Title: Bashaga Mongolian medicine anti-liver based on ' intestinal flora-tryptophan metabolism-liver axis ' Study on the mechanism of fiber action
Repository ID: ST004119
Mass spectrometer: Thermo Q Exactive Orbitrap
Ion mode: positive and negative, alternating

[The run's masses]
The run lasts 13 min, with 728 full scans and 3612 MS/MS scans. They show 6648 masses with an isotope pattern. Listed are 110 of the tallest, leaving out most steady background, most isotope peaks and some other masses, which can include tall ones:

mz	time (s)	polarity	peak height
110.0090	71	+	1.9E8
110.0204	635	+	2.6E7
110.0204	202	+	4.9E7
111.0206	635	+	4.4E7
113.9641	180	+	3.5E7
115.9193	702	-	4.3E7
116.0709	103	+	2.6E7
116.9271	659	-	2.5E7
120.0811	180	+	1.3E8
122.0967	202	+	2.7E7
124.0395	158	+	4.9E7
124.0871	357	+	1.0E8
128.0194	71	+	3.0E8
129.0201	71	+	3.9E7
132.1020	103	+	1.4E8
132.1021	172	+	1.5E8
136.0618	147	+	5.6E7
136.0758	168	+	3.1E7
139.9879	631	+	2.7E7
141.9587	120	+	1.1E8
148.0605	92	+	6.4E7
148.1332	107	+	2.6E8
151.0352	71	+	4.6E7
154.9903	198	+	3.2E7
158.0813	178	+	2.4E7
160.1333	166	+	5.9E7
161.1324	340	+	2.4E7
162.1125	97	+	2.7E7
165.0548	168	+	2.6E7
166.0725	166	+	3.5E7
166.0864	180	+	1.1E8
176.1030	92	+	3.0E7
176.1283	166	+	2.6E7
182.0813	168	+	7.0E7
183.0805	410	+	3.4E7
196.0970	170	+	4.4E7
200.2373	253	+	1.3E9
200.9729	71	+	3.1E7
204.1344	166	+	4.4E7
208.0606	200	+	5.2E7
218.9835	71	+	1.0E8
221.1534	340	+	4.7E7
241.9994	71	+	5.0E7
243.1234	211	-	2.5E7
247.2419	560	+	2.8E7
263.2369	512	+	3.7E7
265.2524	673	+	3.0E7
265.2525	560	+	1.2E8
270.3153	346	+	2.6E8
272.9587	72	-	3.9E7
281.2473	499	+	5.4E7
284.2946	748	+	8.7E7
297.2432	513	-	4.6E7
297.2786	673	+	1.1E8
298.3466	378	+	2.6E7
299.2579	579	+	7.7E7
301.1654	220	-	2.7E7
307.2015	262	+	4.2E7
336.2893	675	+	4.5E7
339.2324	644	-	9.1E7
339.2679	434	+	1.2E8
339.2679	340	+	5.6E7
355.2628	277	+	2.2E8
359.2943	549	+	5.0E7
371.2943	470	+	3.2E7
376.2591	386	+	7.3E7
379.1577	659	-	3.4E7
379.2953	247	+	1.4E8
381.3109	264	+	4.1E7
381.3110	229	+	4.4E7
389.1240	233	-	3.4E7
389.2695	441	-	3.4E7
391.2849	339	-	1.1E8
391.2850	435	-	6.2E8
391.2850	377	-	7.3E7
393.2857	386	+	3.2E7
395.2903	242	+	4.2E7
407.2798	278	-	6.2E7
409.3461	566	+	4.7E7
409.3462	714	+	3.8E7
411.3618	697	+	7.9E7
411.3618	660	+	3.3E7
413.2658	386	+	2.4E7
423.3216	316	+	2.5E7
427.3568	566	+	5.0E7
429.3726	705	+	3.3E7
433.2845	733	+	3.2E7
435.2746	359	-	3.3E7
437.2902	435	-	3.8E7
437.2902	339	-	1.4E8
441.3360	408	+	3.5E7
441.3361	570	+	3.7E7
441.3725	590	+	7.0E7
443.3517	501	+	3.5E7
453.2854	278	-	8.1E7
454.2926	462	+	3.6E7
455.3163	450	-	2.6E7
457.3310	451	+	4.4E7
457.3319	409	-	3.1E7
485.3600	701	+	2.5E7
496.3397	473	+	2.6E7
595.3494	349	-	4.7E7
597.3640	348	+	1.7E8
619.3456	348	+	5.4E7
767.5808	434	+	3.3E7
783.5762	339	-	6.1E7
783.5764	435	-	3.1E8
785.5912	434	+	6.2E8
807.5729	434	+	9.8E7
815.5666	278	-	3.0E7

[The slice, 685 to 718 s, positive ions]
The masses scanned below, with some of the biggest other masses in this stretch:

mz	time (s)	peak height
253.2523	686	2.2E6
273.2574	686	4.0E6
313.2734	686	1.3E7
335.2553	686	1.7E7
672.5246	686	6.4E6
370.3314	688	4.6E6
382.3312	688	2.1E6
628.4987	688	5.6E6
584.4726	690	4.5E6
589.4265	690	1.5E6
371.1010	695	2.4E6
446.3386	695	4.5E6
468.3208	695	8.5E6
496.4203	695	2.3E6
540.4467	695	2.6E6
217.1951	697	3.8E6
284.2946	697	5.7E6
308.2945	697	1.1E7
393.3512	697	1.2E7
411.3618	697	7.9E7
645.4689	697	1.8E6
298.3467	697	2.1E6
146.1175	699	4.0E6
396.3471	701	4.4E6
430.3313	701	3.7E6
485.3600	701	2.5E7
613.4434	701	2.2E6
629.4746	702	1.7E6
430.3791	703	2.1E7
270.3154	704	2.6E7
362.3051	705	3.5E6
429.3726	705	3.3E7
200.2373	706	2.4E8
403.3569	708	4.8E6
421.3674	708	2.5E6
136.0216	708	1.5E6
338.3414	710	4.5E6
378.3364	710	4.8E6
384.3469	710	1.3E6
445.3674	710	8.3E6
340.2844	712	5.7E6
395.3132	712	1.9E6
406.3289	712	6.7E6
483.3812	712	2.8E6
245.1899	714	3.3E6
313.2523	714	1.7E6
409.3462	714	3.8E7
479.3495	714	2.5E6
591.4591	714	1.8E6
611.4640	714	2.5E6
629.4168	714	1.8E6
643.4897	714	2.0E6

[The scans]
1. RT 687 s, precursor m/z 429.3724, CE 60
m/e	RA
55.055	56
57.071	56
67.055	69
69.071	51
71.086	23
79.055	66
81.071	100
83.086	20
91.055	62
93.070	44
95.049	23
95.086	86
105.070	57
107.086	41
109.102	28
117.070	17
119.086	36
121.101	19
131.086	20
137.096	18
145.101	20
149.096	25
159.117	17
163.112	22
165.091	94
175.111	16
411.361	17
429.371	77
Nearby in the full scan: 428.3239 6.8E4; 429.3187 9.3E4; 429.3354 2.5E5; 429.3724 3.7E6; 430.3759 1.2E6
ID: Small ions: 121.101 C9H13+, 119.086 C9H11+, 117.070 C9H9+, 109.102 C8H13+, 107.086 C8H11+, 105.070 C8H9+, 95.086 C7H11+, 95.049 C6H7O+, 93.070 C7H9+, 91.055 C7H7+, 83.086 C6H11+, 81.071 C6H9+, 79.055 C6H7+, 71.086 C5H11+, 67.055 C5H7+. Possible markers: 91.055 (benzyl or tropylium).

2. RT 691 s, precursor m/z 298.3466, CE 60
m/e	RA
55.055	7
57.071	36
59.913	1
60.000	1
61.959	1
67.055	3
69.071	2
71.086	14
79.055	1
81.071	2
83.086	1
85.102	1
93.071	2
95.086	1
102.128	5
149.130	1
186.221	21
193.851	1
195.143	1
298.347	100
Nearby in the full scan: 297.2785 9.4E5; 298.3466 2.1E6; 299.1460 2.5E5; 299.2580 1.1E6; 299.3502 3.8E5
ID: Composition C20H44N+; not identified further. Likely class: Organonitrogen compounds.
Assigned peaks: 55.055 = C4H7+; 57.071 = C4H9+; 69.071 = C5H9+; 71.086 = C5H11+; 85.102 = C6H13+; 102.128 = C6H16N+; 186.221 = C12H28N+; 298.347 = C20H44N+ precursor

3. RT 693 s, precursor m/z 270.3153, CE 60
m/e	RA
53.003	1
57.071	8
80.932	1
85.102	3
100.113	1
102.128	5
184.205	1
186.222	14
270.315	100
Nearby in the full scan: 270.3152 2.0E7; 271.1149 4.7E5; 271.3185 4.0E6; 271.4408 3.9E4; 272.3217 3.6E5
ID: Composition C18H40N+; not identified further. Likely class: Organonitrogen compounds.
Assigned peaks: 57.071 = C4H9+; 85.102 = C6H13+; 100.113 = C6H14N+; 102.128 = C6H16N+; 186.222 = C12H28N+ (C6H12 lost); 270.315 = C18H40N+ precursor

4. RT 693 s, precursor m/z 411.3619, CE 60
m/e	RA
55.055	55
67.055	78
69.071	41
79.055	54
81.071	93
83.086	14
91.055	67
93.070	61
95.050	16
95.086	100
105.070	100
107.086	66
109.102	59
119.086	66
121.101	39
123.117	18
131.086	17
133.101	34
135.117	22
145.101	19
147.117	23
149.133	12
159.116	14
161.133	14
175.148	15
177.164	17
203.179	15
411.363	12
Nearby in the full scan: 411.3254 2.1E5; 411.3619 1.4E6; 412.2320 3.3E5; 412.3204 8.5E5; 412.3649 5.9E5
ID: Composition C29H47O+; not identified further.
Assigned peaks: 55.055 = C4H7+; 67.055 = C5H7+; 69.071 = C5H9+; 79.055 = C6H7+; 81.071 = C6H9+; 83.086 = C6H11+; 91.055 = C7H7+; 93.070 = C7H9+; 95.050 = C6H7O+; 95.086 = C7H11+; 105.070 = C8H9+; 107.086 = C8H11+; 109.102 = C8H13+; 119.086 = C9H11+; 121.101 = C9H13+; 123.117 = C9H15+; 131.086 = C10H11+; 133.101 = C10H13+; 135.117 = C10H15+; 145.101 = C11H13+; 147.117 = C11H15+; 149.133 = C11H17+; 161.133 = C12H17+; 177.164 = C13H21+; 411.363 = C29H47O+ precursor

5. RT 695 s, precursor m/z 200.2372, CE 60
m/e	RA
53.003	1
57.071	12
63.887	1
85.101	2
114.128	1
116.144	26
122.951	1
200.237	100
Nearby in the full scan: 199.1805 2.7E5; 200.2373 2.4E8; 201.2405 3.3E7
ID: Composition C13H30N+; not identified further. Likely class: Organonitrogen compounds.
Assigned peaks: 57.071 = C4H9+; 85.101 = C6H13+; 114.128 = C7H16N+ (C6H14 lost); 116.144 = C7H18N+ (C6H12 lost); 200.237 = C13H30N+ precursor

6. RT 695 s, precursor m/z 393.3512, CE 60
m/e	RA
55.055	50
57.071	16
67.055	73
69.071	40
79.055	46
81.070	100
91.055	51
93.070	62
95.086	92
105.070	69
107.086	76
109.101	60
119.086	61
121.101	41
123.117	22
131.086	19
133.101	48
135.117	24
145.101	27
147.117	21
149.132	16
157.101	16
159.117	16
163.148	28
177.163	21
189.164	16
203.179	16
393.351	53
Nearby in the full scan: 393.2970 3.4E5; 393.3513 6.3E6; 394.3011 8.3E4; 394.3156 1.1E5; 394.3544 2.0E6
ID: Ranked ion formulas (unconfirmed): C29H45+, score 0.89. Assuming C29H45+: fragment formulas: 189.164 C14H21+, 163.148 C12H19+, 159.117 C12H15+, 157.101 C12H13+, 149.132 C11H17+, 147.117 C11H15+, 145.101 C11H13+, 135.117 C10H15+, 133.101 C10H13+, 131.086 C10H11+, 123.117 C9H15+, 121.101 C9H13+, 119.086 C9H11+, 109.101 C8H13+, 107.086 C8H11+, 105.070 C8H9+, 95.086 C7H11+, 93.070 C7H9+, 91.055 C7H7+, 81.070 C6H9+, 79.055 C6H7+, 69.071 C5H9+, 67.055 C5H7+, 57.071 C4H9+, 55.055 C4H7+.

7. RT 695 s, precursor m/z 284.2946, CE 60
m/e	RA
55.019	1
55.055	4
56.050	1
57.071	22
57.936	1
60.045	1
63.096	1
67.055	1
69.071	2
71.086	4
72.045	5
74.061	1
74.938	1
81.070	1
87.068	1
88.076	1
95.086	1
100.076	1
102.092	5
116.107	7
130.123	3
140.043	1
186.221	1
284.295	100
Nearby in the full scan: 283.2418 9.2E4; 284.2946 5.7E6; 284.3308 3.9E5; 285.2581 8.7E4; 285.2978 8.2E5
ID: [M+H]+ of C18H37NO; a weak lead is N,N-dimethylhexadecanamide, CCCCCCCCCCCCCCCC(=O)N(C)C or something close to it. Likely class: Fatty Acyls.
Assigned peaks: 55.055 = C4H7+; 57.071 = C4H9+; 60.045 = C2H6NO+; 69.071 = C5H9+; 71.086 = C5H11+; 72.045 = C3H6NO+; 74.061 = C3H8NO+; 81.070 = C6H9+; 88.076 = C4H10NO+; 100.076 = C5H10NO+; 102.092 = C5H12NO+; 116.107 = C6H14NO+; 130.123 = C7H16NO+; 284.295 = C18H38NO+ precursor

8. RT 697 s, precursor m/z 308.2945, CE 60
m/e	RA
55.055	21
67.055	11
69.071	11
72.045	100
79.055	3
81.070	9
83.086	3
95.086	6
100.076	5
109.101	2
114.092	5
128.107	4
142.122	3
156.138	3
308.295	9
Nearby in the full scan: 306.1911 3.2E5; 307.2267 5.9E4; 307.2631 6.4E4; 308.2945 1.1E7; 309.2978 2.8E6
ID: Tentatively the lipid FA 18:2 amide of dimethylamine (C20H37NO, [M+H]+).
Assigned peaks: 55.055 = C4H7+; 67.055 = C5H7+; 69.071 = C5H9+; 72.045 = C3H6NO+; 81.070 = C6H9+; 95.086 = C7H11+; 100.076 = C5H10NO+; 114.092 = C6H12NO+; 308.295 = C20H38NO+ precursor

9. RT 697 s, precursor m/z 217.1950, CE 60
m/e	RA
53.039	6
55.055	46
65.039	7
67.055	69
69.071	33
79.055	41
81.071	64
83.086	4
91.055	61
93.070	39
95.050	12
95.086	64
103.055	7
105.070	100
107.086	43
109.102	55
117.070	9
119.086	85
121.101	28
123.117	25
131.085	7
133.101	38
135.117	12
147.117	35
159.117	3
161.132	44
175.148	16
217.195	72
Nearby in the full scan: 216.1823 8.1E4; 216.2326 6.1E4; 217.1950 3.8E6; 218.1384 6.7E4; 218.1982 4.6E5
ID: Composition C16H25+; not identified further.
Assigned peaks: 53.039 = C4H5+; 55.055 = C4H7+; 65.039 = C5H5+; 67.055 = C5H7+; 69.071 = C5H9+; 79.055 = C6H7+; 81.071 = C6H9+; 91.055 = C7H7+; 93.070 = C7H9+; 95.086 = C7H11+; 103.055 = C8H7+; 105.070 = C8H9+; 107.086 = C8H11+; 109.102 = C8H13+; 117.070 = C9H9+; 119.086 = C9H11+ (C7H14 lost); 121.101 = C9H13+ (C7H12 lost); 123.117 = C9H15+ (C7H10 lost); 131.085 = C10H11+ (C6H14 lost); 133.101 = C10H13+ (C6H12 lost); 135.117 = C10H15+ (C6H10 lost); 147.117 = C11H15+ (C5H10 lost); 161.132 = C12H17+ (C4H8 lost); 175.148 = C13H19+ (C3H6 lost); 217.195 = C16H25+ precursor

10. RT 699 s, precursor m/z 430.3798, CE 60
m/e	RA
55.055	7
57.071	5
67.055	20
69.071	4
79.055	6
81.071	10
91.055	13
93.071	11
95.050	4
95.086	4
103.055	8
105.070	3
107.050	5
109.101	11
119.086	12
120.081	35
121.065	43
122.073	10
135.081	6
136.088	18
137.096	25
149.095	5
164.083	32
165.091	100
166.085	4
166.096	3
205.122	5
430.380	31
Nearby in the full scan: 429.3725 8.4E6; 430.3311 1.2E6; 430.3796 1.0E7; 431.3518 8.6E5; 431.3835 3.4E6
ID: Small ions: 135.081 C9H11O+, 121.065 C8H9O+, 120.081 C8H10N+, 119.086 C9H11+, 109.101 C8H13+, 107.050 C7H7O+, 103.055 C8H7+, 93.071 C7H9+, 91.055 C7H7+, 81.071 C6H9+, 79.055 C6H7+. Possible markers: 120.081 (phenylalanine immonium).

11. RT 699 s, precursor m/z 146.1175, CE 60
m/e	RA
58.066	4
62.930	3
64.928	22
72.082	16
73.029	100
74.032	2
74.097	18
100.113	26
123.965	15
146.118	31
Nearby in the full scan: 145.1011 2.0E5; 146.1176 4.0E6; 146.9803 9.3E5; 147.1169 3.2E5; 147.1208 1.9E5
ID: Composition C7H16NO2+; not identified further.
Assigned peaks: 72.082 = C4H10N+ (C3H6O2 lost); 73.029 = C3H5O2+ (C4H11N lost); 74.097 = C4H12N+ (C3H4O2 lost); 100.113 = C6H14N+ (CH2O2 lost); 146.118 = C7H16NO2+ precursor

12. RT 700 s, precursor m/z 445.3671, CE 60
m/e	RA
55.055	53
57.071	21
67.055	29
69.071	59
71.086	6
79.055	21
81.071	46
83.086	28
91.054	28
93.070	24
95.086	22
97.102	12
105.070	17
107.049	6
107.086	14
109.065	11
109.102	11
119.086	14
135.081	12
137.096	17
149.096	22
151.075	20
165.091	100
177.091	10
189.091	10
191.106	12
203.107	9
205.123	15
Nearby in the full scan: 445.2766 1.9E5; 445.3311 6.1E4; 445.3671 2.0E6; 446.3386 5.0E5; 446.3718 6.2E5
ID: Composition C29H49O3+; not identified further. Likely class: Prenol lipids.
Assigned peaks: 55.055 = C4H7+; 57.071 = C4H9+; 67.055 = C5H7+; 69.071 = C5H9+; 71.086 = C5H11+; 79.055 = C6H7+; 81.071 = C6H9+; 83.086 = C6H11+; 91.054 = C7H7+; 93.070 = C7H9+; 95.086 = C7H11+; 97.102 = C7H13+; 105.070 = C8H9+; 107.049 = C7H7O+; 107.086 = C8H11+; 109.065 = C7H9O+; 109.102 = C8H13+; 119.086 = C9H11+; 135.081 = C9H11O+; 137.096 = C9H13O+; 149.096 = C10H13O+; 165.091 = C10H13O2+; 177.091 = C11H13O2+; 189.091 = C12H13O2+; 203.107 = C13H15O2+; 205.123 = C13H17O2+

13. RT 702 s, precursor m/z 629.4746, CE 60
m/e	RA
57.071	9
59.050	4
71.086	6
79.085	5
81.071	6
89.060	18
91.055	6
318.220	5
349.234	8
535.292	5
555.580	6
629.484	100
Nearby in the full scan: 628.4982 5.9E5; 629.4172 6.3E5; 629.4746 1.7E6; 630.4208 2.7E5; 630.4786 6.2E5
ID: Small ions: 91.055 C7H7+, 89.060 C4H9O2+, 81.071 C6H9+, 71.086 C5H11+, 57.071 C4H9+. Possible markers: 91.055 (benzyl or tropylium), 89.060 (polyethylene glycol unit).

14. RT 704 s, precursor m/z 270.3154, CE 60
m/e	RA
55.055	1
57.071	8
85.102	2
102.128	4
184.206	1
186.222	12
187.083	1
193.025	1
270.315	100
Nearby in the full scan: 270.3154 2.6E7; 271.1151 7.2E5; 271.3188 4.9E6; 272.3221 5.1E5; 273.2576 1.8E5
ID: Composition C18H40N+; not identified further. Likely class: Organonitrogen compounds.
Assigned peaks: 55.055 = C4H7+; 57.071 = C4H9+; 85.102 = C6H13+; 102.128 = C6H16N+; 184.206 = C12H26N+ (C6H14 lost); 186.222 = C12H28N+ (C6H12 lost); 270.315 = C18H40N+ precursor

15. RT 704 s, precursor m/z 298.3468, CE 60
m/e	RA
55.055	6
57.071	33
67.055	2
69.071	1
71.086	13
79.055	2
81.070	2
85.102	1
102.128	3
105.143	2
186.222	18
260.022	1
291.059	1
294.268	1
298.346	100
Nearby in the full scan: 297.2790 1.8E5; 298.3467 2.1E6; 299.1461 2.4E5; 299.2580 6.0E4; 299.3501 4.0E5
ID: Composition C20H44N+; not identified further. Likely class: Organonitrogen compounds.
Assigned peaks: 55.055 = C4H7+; 57.071 = C4H9+; 69.071 = C5H9+; 71.086 = C5H11+; 102.128 = C6H16N+; 186.222 = C12H28N+; 298.346 = C20H44N+ precursor

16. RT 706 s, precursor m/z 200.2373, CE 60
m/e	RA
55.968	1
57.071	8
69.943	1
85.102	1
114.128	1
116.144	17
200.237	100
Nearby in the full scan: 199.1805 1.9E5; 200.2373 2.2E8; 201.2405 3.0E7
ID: Composition C13H30N+; not identified further. Likely class: Organonitrogen compounds.
Assigned peaks: 57.071 = C4H9+; 85.102 = C6H13+; 116.144 = C7H18N+ (C6H12 lost); 200.237 = C13H30N+ precursor

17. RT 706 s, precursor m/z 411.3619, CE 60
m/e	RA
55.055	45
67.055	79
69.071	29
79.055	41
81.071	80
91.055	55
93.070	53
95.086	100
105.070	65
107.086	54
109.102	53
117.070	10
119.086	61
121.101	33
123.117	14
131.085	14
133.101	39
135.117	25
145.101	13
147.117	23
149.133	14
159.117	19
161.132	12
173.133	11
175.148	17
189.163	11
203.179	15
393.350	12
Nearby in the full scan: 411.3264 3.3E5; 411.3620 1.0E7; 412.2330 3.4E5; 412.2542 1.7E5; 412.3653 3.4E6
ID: Composition C29H47O+; not identified further.
Assigned peaks: 55.055 = C4H7+; 67.055 = C5H7+; 69.071 = C5H9+; 79.055 = C6H7+; 81.071 = C6H9+; 91.055 = C7H7+; 93.070 = C7H9+; 95.086 = C7H11+; 105.070 = C8H9+; 107.086 = C8H11+; 109.102 = C8H13+; 117.070 = C9H9+; 119.086 = C9H11+; 121.101 = C9H13+; 123.117 = C9H15+; 131.085 = C10H11+; 133.101 = C10H13+; 135.117 = C10H15+; 145.101 = C11H13+; 147.117 = C11H15+; 149.133 = C11H17+; 159.117 = C12H15+; 161.132 = C12H17+; 173.133 = C13H17+; 175.148 = C13H19+

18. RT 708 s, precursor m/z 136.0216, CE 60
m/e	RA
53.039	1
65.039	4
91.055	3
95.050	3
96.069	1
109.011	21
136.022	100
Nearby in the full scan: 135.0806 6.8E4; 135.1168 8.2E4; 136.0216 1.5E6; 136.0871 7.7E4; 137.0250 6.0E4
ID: Composition C7H6NS+; not identified further. Likely class: Benzothiazoles.
Assigned peaks: 65.039 = C5H5+ (C2HNS lost); 109.011 = C6H5S+ (HCN lost); 136.022 = C7H6NS+ precursor

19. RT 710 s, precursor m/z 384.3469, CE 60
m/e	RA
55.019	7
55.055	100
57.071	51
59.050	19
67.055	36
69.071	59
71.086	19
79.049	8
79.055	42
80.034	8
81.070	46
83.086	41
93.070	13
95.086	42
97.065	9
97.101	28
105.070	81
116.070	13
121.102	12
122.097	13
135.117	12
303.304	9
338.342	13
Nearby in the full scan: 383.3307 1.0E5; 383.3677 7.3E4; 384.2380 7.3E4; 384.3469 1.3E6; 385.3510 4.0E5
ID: Ion C23H46NO3+, likely [M+H]+ of C23H45NO3; structure open.
Assigned peaks: 55.019 = C3H3O+; 55.055 = C4H7+; 57.071 = C4H9+; 59.050 = C3H7O+; 67.055 = C5H7+; 69.071 = C5H9+; 71.086 = C5H11+; 79.055 = C6H7+; 80.034 = CH6NO3+; 81.070 = C6H9+; 83.086 = C6H11+; 93.070 = C7H9+; 95.086 = C7H11+; 97.065 = C6H9O+; 97.101 = C7H13+; 105.070 = C8H9+; 116.070 = C5H10NO2+; 121.102 = C9H13+; 122.097 = C8H12N+; 135.117 = C10H15+; 338.342 = C22H44NO+ (CH2O2 lost)

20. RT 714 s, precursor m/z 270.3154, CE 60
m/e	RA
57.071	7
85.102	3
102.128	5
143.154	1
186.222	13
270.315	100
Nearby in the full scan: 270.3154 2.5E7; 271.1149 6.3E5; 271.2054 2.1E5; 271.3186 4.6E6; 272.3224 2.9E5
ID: Composition C18H40N+; not identified further. Likely class: Organonitrogen compounds.
Assigned peaks: 57.071 = C4H9+; 85.102 = C6H13+; 102.128 = C6H16N+; 186.222 = C12H28N+ (C6H12 lost); 270.315 = C18H40N+ precursor

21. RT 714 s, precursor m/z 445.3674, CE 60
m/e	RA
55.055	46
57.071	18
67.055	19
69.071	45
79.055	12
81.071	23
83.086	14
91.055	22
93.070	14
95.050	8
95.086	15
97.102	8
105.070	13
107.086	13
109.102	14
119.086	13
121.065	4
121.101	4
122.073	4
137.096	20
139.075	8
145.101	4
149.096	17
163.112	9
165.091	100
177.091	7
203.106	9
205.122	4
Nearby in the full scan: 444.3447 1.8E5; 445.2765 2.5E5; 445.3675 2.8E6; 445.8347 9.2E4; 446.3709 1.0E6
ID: Composition C29H49O3+; not identified further. Likely class: Prenol lipids.
Assigned peaks: 55.055 = C4H7+; 57.071 = C4H9+; 67.055 = C5H7+; 69.071 = C5H9+; 79.055 = C6H7+; 81.071 = C6H9+; 83.086 = C6H11+; 91.055 = C7H7+; 93.070 = C7H9+; 95.050 = C6H7O+; 95.086 = C7H11+; 97.102 = C7H13+; 105.070 = C8H9+; 107.086 = C8H11+; 109.102 = C8H13+; 119.086 = C9H11+; 121.101 = C9H13+; 137.096 = C9H13O+; 139.075 = C8H11O2+; 145.101 = C11H13+; 149.096 = C10H13O+; 163.112 = C11H15O+; 165.091 = C10H13O2+; 177.091 = C11H13O2+; 205.122 = C13H17O2+

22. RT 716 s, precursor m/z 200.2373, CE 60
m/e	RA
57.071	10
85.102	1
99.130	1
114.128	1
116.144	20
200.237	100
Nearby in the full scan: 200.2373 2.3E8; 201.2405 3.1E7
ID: Composition C13H30N+; not identified further. Likely class: Organonitrogen compounds.
Assigned peaks: 57.071 = C4H9+; 85.102 = C6H13+; 114.128 = C7H16N+ (C6H14 lost); 116.144 = C7H18N+ (C6H12 lost); 200.237 = C13H30N+ precursor

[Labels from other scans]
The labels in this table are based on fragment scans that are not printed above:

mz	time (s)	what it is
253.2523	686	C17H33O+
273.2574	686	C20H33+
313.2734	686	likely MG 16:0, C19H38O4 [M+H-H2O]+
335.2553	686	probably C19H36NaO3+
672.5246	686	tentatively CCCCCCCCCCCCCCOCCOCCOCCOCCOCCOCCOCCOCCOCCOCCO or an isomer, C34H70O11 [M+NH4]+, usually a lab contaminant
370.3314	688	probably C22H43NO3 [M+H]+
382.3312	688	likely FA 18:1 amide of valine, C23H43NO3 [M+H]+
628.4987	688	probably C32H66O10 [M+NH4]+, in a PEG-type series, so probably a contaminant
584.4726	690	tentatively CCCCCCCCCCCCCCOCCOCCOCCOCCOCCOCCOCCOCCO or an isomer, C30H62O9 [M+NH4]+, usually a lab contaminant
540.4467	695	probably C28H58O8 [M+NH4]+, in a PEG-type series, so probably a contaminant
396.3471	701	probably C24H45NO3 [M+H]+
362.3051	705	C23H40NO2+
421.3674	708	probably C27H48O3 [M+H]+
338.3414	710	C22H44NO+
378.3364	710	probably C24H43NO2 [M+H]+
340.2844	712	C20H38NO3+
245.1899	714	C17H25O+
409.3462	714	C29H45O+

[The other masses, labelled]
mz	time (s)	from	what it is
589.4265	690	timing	probably [M+Na]+ of the molecule that gives 584.4726 (tentatively CCCCCCCCCCCCCCOCCOCCOCCOCCOCCOCCOCCOCCO or an isomer), usually a lab contaminant
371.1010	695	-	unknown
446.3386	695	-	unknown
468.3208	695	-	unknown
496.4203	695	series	likely an ethoxylated polymer, in a series 44.026 Da apart in neutral mass
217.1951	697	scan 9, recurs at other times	C16H25+ (perhaps background, or a peak's tail)
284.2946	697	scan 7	tentatively N,N-dimethylhexadecanamide or an isomer, C18H37NO [M+H]+, usually a lab contaminant
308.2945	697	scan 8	tentatively FA 18:2 amide of dimethylamine, C20H37NO [M+H]+
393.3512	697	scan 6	unknown
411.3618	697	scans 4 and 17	C29H47O+
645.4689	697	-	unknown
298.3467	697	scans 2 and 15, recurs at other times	C20H44N+ (perhaps background, or a peak's tail)
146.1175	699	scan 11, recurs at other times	C7H16NO2+ (perhaps background, or a peak's tail)
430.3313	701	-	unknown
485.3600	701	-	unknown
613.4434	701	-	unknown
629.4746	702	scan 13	unknown
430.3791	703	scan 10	unknown
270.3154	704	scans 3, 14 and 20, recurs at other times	C18H40N+ (perhaps background, or a peak's tail)
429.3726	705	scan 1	unknown
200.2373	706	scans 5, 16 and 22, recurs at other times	C13H30N+ (perhaps background, or a peak's tail)
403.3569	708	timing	probably [M+H-H2O]+ of the molecule that gives 421.3674 (C27H48O3)
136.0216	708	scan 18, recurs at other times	C7H6NS+ (perhaps background, or a peak's tail)
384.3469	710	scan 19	probably C23H45NO3 [M+H]+
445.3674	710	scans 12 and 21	C29H49O3+
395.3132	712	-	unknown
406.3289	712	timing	probably [M+Na]+ of the molecule that gives 384.3469 (C23H45NO3)
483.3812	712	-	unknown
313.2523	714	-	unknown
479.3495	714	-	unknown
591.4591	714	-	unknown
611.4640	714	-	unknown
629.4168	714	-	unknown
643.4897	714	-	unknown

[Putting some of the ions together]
- At 690 s, 2 masses probably come from one molecule, tentatively CCCCCCCCCCCCCCOCCOCCOCCOCCOCCOCCOCCOCCO or an isomer (C30H62O9), usually a lab contaminant: 584.4726 [M+NH4]+ and 589.4265 [M+Na]+.
- At 708 s, 2 masses probably come from one molecule, C27H48O3: 421.3674 [M+H]+ and 403.3569 [M+H-H2O]+.
- At 710 s, 2 masses probably come from one molecule, C23H45NO3: 384.3469 [M+H]+ and 406.3289 [M+Na]+.